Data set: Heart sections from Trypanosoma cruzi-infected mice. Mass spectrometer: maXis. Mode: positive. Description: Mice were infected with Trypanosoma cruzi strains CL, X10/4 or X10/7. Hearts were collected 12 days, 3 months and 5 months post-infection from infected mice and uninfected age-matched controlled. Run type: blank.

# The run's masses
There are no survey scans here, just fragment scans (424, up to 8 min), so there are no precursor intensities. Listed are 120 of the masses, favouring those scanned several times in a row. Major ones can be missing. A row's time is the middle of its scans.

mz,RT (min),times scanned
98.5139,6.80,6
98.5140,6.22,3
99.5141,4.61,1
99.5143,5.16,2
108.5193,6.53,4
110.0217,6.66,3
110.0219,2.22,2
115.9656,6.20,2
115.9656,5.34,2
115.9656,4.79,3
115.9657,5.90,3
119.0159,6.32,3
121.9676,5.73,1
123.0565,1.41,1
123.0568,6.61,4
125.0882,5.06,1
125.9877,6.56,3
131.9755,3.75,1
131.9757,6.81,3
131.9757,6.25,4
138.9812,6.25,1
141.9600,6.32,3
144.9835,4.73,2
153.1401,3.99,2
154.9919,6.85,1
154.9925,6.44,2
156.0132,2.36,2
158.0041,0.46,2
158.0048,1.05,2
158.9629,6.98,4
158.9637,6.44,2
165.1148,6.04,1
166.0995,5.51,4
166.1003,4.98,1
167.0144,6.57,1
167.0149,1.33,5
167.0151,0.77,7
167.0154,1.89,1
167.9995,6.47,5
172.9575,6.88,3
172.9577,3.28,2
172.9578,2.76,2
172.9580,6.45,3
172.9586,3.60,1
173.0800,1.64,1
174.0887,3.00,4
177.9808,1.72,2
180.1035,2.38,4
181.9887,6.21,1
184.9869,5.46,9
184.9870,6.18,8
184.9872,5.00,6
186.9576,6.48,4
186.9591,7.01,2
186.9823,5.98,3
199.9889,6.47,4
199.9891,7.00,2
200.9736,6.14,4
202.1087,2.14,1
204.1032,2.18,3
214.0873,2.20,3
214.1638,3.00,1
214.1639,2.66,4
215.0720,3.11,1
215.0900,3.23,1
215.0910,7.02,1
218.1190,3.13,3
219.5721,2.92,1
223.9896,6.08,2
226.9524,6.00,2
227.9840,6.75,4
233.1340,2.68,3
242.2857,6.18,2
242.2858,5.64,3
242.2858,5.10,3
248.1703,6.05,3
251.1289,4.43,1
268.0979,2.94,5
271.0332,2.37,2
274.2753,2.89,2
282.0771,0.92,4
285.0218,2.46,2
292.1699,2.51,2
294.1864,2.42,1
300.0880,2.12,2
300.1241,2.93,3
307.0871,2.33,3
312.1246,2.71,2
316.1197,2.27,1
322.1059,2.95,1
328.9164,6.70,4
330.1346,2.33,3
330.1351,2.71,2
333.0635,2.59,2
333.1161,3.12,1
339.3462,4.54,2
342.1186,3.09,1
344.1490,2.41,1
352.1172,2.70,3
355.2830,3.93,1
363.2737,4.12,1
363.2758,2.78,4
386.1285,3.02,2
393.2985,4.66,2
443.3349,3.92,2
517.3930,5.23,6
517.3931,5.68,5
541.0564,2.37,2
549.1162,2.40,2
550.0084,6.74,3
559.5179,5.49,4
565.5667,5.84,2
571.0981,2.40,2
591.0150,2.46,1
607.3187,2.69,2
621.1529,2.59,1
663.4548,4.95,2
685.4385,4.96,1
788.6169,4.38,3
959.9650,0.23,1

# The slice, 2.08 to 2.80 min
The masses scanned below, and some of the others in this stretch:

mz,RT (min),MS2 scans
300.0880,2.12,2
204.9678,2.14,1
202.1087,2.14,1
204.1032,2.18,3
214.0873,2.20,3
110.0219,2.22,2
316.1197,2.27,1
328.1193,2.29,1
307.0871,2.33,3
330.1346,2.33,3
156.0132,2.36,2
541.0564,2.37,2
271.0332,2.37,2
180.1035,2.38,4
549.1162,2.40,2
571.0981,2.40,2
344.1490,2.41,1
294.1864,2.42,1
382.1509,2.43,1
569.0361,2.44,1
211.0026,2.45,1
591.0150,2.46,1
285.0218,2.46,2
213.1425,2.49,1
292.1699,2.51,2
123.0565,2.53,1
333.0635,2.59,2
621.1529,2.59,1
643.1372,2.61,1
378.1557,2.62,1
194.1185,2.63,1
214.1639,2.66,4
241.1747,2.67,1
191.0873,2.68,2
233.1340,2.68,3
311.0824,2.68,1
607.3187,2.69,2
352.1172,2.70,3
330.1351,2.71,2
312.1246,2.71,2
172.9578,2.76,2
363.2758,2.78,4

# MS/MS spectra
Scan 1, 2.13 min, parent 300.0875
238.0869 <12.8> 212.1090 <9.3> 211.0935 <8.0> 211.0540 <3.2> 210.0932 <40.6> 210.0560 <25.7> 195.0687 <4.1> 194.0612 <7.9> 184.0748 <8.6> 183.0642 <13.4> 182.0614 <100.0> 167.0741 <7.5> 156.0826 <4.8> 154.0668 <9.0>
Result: Likely formula C16H13NO5 ([M+H]+, ion C16H14NO5+). Confidence 0.84.
Annotated peaks:
  m/z 238.0869 C15H12NO2+
  m/z 212.1090 C14H14NO+
  m/z 210.0932 C14H12NO+
  m/z 210.0560 C13H8NO2+
  m/z 194.0612 C13H8NO+
  m/z 184.0748 C12H10NO+
  m/z 182.0614 C12H8NO+
  m/z 154.0668 C11H8N+

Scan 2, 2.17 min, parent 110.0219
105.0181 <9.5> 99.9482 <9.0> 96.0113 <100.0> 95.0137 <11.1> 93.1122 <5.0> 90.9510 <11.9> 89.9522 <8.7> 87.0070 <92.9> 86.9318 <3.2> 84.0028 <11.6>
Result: Not annotated.

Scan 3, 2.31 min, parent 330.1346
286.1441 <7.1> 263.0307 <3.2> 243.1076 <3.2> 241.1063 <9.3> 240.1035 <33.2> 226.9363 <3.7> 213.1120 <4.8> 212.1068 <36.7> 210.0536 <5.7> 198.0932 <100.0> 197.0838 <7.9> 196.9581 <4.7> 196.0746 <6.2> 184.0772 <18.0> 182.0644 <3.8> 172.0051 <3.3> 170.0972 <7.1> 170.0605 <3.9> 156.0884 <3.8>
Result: Likely formula C18H19NO5 ([M+H]+, ion C18H20NO5+). Confidence 0.79.
Annotated peaks:
  m/z 286.1441 C17H20NO3+
  m/z 240.1035 C15H14NO2+
  m/z 212.1068 C14H14NO+
  m/z 210.0536 C13H8NO2+
  m/z 198.0932 C13H12NO+
  m/z 196.0746 C13H10NO+
  m/z 184.0772 C12H10NO+
  m/z 170.0972 C12H12N+

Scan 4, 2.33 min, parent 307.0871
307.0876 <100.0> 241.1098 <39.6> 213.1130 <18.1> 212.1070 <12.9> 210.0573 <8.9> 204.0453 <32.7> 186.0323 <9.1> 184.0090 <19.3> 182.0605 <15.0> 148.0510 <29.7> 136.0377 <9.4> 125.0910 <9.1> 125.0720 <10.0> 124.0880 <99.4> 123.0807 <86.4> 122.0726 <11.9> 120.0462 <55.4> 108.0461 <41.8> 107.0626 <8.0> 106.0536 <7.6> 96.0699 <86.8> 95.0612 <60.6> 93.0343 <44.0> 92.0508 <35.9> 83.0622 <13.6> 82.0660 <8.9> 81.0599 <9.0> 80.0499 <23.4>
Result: [M+H]+ of C13H14N4O3S; a weak lead is Cc1cc(C)nc(NS(=O)(=O)c2ccc(NC=O)cc2)n1 or something close to it. Confidence 0.52.
Structure candidates for C13H14N4O3S [M+H]+, most likely first:
  Cc1cc(C)nc(NS(=O)(=O)c2ccc(NC=O)cc2)n1 44%
  something else 56%
Annotated peaks:
  m/z 307.0876 C13H15N4O3S+ precursor
  m/z 241.1098 C13H13N4O+
  m/z 213.1130 C12H13N4+
  m/z 204.0453 C6H10N3O3S+
  m/z 186.0323 C6H8N3O2S+
  m/z 148.0510 C7H6N3O+
  m/z 125.0720 C6H9N2O+
  m/z 124.0880 C6H10N3+
  m/z 123.0807 C8H11O+
  m/z 95.0612 C5H7N2+
  m/z 93.0343 C6H5O+
  m/z 92.0508 C6H6N+
  m/z 82.0660 C5H8N+
  m/z 80.0499 C5H6N+

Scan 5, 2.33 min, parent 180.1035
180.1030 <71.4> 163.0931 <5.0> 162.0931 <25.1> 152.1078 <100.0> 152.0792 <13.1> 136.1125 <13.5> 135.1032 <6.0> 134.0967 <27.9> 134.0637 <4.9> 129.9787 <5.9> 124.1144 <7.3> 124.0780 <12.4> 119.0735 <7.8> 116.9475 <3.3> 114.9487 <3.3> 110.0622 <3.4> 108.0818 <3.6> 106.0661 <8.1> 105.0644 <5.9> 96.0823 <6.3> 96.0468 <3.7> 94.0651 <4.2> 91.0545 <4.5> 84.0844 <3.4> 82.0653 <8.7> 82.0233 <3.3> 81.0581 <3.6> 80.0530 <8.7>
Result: Ion formula probably C10H14NO2+. This scan alone may not settle the call. Confidence 0.76.
Annotated peaks:
  m/z 180.1030 C10H14NO2+ precursor
  m/z 162.0931 C10H12NO+
  m/z 152.1078 C9H14NO+
  m/z 136.1125 C9H14N+
  m/z 134.0967 C9H12N+
  m/z 106.0661 C7H8N+
  m/z 96.0823 C6H10N+
  m/z 94.0651 C6H8N+
  m/z 91.0545 C7H7+
  m/z 82.0653 C5H8N+

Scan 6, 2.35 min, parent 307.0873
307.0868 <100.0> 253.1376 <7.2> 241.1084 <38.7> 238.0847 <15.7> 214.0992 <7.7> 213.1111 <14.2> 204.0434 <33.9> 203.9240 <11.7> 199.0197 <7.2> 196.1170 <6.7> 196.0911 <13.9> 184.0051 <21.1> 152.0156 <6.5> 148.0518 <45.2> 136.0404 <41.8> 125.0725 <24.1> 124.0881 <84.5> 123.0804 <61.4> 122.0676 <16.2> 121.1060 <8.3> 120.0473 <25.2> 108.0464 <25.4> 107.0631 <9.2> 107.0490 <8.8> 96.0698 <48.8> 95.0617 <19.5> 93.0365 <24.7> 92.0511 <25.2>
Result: Likely formula C13H14N4O3S ([M+H]+, ion C13H15N4O3S+). Confidence 0.83.
Structure candidates for C13H14N4O3S [M+H]+, most likely first:
  formylsulfamethin, Cc1cc(NS(=O)(=O)c2ccc(NC=O)cc2)nc(C)n1 25%
  Cc1cc(C)nc(NS(=O)(=O)c2ccc(NC=O)cc2)n1 14%
  C=Nc1ccc(S(=O)(=O)Nc2nc(C)cc(C)n2)cc1O (in silico) 8%
  something else 53%
Annotated peaks:
  m/z 307.0868 C13H15N4O3S+ precursor
  m/z 241.1084 C13H13N4O+
  m/z 214.0992 C12H12N3O+
  m/z 204.0434 C6H10N3O3S+
  m/z 152.0156 C7H6NOS+
  m/z 136.0404 C7H6NO2+
  m/z 125.0725 C6H9N2O+
  m/z 124.0881 C6H10N3+
  m/z 123.0804 C8H11O+
  m/z 120.0473 C4H10NOS+
  m/z 107.0490 C7H7O+
  m/z 95.0617 C5H7N2+
  m/z 93.0365 C3H9OS+
  m/z 92.0511 C6H6N+

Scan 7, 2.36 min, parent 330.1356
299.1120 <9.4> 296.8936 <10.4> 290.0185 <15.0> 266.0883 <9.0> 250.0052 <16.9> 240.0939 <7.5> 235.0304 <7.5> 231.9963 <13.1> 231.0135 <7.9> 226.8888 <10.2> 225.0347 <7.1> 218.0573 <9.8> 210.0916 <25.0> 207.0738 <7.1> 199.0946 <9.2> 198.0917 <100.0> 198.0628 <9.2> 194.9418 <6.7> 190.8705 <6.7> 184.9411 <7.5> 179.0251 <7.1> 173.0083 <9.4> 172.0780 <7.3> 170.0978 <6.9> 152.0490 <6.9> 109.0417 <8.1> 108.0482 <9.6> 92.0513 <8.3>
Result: Likely formula C18H19NO5 ([M+H]+, ion C18H20NO5+). This scan alone may not settle the call. Confidence 0.72.
Annotated peaks:
  m/z 210.0916 C14H12NO+
  m/z 198.0917 C13H12NO+
  m/z 170.0978 C12H12N+
  m/z 152.0490 C11H6N+

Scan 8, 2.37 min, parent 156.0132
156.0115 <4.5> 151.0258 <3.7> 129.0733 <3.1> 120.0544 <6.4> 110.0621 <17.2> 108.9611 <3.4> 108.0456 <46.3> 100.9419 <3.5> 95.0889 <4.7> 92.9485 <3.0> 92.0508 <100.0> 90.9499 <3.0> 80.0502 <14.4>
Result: Likely Sulfanilic acid, Nc1ccc(S(=O)(=O)O)cc1 (C6H7NO3S, [M+H-H2O]+). Confidence 0.84.
Structure candidates for C6H7NO3S [M+H-H2O]+, most likely first:
  Sulfanilic acid, Nc1ccc(S(=O)(=O)O)cc1 84%
  something else 16%
Annotated peaks:
  m/z 156.0115 C6H6NO2S+ precursor
  m/z 108.0456 C6H6NO+
  m/z 92.0508 C6H6N+ from *c1ccc(N)cc1
  m/z 80.0502 C5H6N+

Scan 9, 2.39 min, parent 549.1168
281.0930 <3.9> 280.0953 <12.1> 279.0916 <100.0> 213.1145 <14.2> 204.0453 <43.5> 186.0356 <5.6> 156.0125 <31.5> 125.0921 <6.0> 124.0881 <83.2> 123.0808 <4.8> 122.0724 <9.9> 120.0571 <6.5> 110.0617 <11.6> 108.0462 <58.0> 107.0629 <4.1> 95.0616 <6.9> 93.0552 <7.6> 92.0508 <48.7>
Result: Unknown.

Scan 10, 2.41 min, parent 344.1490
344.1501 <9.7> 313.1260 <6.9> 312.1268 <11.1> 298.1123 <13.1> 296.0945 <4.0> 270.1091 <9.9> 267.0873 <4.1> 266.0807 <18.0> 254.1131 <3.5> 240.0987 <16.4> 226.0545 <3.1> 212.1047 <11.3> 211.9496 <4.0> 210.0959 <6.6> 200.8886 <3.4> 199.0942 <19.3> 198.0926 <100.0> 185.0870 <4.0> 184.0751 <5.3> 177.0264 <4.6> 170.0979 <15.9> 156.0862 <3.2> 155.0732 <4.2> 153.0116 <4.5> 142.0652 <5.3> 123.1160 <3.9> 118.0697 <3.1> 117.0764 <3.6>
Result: Ion formula probably C19H22NO5+. Confidence 0.59.
Annotated peaks:
  m/z 344.1501 C19H22NO5+ precursor
  m/z 266.0807 C16H12NO3+
  m/z 198.0926 C13H12NO+
  m/z 184.0751 C12H10NO+
  m/z 170.0979 C12H12N+
  m/z 142.0652 C10H8N+

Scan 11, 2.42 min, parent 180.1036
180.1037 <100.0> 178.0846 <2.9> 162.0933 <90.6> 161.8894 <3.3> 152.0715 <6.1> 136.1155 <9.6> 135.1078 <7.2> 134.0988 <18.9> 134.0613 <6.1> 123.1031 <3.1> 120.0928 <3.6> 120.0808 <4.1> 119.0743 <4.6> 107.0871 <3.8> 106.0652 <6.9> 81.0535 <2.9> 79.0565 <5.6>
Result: Ion formula probably C10H14NO2+. This scan alone may not settle the call.

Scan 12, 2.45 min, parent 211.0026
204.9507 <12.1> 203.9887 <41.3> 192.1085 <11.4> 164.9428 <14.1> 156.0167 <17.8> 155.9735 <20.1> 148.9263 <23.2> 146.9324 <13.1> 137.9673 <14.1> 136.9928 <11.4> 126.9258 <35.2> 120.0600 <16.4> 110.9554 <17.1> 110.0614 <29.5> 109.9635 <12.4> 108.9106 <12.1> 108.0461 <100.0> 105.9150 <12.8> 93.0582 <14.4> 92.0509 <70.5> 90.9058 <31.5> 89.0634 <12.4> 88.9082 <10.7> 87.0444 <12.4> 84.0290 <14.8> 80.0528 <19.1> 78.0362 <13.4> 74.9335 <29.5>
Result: Likely inorganic or metal-containing ion. This scan alone may not settle the call. Confidence 0.78.

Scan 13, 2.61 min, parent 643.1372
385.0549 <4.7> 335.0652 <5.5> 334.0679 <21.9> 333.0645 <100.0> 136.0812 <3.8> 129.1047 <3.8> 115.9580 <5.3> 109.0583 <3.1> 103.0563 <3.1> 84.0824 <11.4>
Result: Ion formula probably C24H28N8NaO8S2+. This scan alone may not settle the call. Confidence 0.77.
Annotated peaks:
  m/z 84.0824 C5H10N+

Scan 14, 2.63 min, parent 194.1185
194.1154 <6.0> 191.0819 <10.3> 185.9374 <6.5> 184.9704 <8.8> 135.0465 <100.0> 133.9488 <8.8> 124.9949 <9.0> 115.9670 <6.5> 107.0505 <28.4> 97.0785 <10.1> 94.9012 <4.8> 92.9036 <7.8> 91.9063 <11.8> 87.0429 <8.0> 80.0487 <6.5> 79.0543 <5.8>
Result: Composition C11H16NO2+; not identified further. Some main peaks are unassigned, so the spectrum may be mixed.

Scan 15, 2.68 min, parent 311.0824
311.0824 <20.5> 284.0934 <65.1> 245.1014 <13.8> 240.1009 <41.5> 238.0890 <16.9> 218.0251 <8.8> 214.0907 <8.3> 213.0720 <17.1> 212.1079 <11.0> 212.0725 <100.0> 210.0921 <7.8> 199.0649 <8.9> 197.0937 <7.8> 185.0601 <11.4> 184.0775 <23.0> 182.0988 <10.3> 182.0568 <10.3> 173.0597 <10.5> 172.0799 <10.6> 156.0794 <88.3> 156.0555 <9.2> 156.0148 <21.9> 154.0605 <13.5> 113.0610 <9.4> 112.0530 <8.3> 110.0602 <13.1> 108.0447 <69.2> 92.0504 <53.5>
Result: [M+H]+ of C12H14N4O4S; a weak lead is Sulfadimethoxine, COc1cc(NS(=O)(=O)c2ccc(N)cc2)nc(OC)n1 or something close to it. Confidence 0.51.
Structure candidates for C12H14N4O4S [M+H]+, most likely first:
  Sulfadimethoxine, COc1cc(NS(=O)(=O)c2ccc(N)cc2)nc(OC)n1 21%
  something else 79%
Annotated peaks:
  m/z 311.0824 C12H15N4O4S+ precursor
  m/z 245.1014 C12H13N4O2+
  m/z 199.0649 C7H11N4OS+
  m/z 197.0937 C9H13N2O3+
  m/z 182.0568 C7H8N3O3+
  m/z 156.0794 C11H10N+
  m/z 156.0555 C9H6N3+
  m/z 154.0605 C6H8N3O2+
  m/z 113.0610 C6H9O2+
  m/z 110.0602 C6H8NO+
  m/z 108.0447 C6H6NO+
  m/z 92.0504 C6H6N+

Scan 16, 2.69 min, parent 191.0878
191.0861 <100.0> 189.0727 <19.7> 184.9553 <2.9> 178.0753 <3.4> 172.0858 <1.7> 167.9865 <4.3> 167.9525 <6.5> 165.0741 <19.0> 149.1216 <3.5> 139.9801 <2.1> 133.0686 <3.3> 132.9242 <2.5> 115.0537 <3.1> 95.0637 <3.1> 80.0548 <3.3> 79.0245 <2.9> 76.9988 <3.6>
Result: Composition C15H11+; not identified further. May be an in-source fragment.

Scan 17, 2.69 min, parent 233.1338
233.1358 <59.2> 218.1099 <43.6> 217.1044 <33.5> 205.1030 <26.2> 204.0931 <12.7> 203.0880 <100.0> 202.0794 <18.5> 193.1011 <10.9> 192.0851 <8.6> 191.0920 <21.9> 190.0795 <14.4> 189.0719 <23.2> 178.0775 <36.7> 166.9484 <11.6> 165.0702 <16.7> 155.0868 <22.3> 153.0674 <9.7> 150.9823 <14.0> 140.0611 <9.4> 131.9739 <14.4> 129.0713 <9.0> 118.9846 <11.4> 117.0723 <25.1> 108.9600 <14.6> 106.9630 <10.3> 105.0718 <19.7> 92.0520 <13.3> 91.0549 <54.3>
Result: Neutral losses: C2H4 to 205.1030, C5H8 to 165.0702, C6H6 to 155.0868.

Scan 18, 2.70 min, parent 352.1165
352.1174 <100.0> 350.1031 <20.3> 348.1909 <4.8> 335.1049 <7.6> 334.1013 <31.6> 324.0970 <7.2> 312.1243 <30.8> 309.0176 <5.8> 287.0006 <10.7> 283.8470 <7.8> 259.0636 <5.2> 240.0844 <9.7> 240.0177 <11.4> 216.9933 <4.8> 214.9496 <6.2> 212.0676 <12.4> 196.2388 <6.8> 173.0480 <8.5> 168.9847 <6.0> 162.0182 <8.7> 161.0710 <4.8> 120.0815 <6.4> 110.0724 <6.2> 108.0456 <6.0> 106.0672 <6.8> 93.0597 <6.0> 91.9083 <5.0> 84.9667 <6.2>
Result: Ion formula probably C18H19NNaO5+. Another ion of the same compound would help confirm this.

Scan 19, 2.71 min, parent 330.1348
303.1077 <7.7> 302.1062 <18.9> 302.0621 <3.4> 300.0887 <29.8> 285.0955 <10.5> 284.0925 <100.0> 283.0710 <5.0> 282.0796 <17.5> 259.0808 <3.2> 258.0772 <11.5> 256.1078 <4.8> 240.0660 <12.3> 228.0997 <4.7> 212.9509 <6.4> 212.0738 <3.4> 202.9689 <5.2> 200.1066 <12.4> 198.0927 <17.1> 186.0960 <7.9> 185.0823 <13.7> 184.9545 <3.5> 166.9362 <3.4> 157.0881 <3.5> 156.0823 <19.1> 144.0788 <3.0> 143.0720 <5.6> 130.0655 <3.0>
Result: Likely formula C18H19NO5 ([M+H]+, ion C18H20NO5+). Confidence 0.80.
Annotated peaks:
  m/z 300.0887 C16H14NO5+
  m/z 284.0925 C16H14NO4+
  m/z 258.0772 C14H12NO4+
  m/z 240.0660 C14H10NO3+
  m/z 200.1066 C13H14NO+
  m/z 198.0927 C13H12NO+
  m/z 185.0823 C9H13O4+
  m/z 156.0823 C11H10N+
  m/z 143.0720 C7H11O3+

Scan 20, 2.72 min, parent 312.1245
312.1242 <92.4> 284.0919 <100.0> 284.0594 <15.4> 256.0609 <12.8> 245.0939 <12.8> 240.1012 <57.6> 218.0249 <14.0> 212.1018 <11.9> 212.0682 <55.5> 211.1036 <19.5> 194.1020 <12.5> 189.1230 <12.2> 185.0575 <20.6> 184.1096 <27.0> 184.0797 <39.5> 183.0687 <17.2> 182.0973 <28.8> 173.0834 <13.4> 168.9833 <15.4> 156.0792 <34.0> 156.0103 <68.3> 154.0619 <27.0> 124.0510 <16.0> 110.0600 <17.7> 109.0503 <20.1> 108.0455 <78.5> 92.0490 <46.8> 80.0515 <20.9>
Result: Ion formula probably C18H18NO4+. Another ion of the same compound would help confirm this. Confidence 0.64.
Annotated peaks:
  m/z 312.1242 C18H18NO4+ precursor
  m/z 284.0919 C16H14NO4+
  m/z 256.0609 C14H10NO4+
  m/z 240.1012 C15H14NO2+
  m/z 182.0973 C13H12N+
  m/z 110.0600 C6H8NO+
  m/z 108.0455 C6H6NO+
  m/z 92.0490 C6H6N+

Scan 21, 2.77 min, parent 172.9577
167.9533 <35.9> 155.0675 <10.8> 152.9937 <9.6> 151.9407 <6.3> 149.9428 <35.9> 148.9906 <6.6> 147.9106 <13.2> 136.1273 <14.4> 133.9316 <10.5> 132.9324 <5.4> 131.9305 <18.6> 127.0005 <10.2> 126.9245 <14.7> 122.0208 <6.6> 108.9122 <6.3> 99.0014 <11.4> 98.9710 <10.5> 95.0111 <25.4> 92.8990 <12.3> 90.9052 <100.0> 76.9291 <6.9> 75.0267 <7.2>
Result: Likely inorganic or metal-containing ion. This scan alone may not settle the call. Confidence 0.78.

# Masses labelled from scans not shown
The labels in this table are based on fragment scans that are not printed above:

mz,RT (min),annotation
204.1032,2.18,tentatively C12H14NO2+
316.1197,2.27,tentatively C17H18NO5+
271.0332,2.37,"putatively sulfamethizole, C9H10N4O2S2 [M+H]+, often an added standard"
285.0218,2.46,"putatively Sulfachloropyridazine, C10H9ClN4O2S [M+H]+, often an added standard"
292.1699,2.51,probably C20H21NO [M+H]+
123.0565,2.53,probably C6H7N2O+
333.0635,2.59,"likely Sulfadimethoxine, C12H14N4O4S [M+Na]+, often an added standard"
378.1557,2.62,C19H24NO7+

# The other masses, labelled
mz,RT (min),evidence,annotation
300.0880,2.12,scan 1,probably C16H13NO5 [M+H]+
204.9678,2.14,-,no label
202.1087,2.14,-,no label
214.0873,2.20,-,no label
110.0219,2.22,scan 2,no label
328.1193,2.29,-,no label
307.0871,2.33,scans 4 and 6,"tentatively Cc1cc(C)nc(NS(=O)(=O)c2ccc(NC=O)cc2)n1 or an isomer, C13H14N4O3S [M+H]+"
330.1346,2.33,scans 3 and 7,probably C18H19NO5 [M+H]+
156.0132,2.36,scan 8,"likely Sulfanilic acid, C6H7NO3S [M+H-H2O]+, usually a lab contaminant"
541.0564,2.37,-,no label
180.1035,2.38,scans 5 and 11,tentatively C10H14NO2+
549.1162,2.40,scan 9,no label
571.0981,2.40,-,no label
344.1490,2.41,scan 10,tentatively C19H22NO5+
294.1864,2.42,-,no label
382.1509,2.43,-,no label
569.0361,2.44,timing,"probably [2M+H]+ of the molecule that gives 285.0218 (putatively Sulfachloropyridazine), often an added standard"
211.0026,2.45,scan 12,probably an inorganic or metal-containing ion
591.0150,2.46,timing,"probably [2M+Na]+ of the molecule that gives 285.0218 (putatively Sulfachloropyridazine), often an added standard"
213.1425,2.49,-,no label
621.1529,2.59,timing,"probably [2M+H]+ of the molecule that gives 333.0635 (likely Sulfadimethoxine), often an added standard"
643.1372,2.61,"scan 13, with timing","probably [2M+Na]+ of the molecule that gives 333.0635 (likely Sulfadimethoxine), often an added standard"
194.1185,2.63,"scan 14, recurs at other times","probably C11H16NO2+ (the spectrum may be mixed) (perhaps background, or a peak's tail)"
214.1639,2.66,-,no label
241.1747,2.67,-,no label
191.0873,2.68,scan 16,probably C15H11+
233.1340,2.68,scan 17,no label
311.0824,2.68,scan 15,"tentatively Sulfadimethoxine or an isomer, C12H14N4O4S [M+H]+, often an added standard"
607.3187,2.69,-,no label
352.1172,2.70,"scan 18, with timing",probably [M+Na]+ of the molecule that gives 330.1351 (C18H19NO5)
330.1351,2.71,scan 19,probably C18H19NO5 [M+H]+
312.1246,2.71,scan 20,tentatively C18H18NO4+
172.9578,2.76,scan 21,probably an inorganic or metal-containing ion
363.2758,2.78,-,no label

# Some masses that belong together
- At 2.46 min, 3 masses probably come from one molecule, putatively Sulfachloropyridazine (C10H9ClN4O2S), often an added standard: 285.0218 [M+H]+, 569.0361 [2M+H]+ and 591.0150 [2M+Na]+.
- At 2.59 min, 3 masses probably come from one molecule, likely Sulfadimethoxine (C12H14N4O4S), often an added standard: 333.0635 [M+Na]+, 621.1529 [2M+H]+ and 643.1372 [2M+Na]+.
- At 2.71 min, 2 masses probably come from one molecule, C18H19NO5: 330.1351 [M+H]+ and 352.1172 [M+Na]+.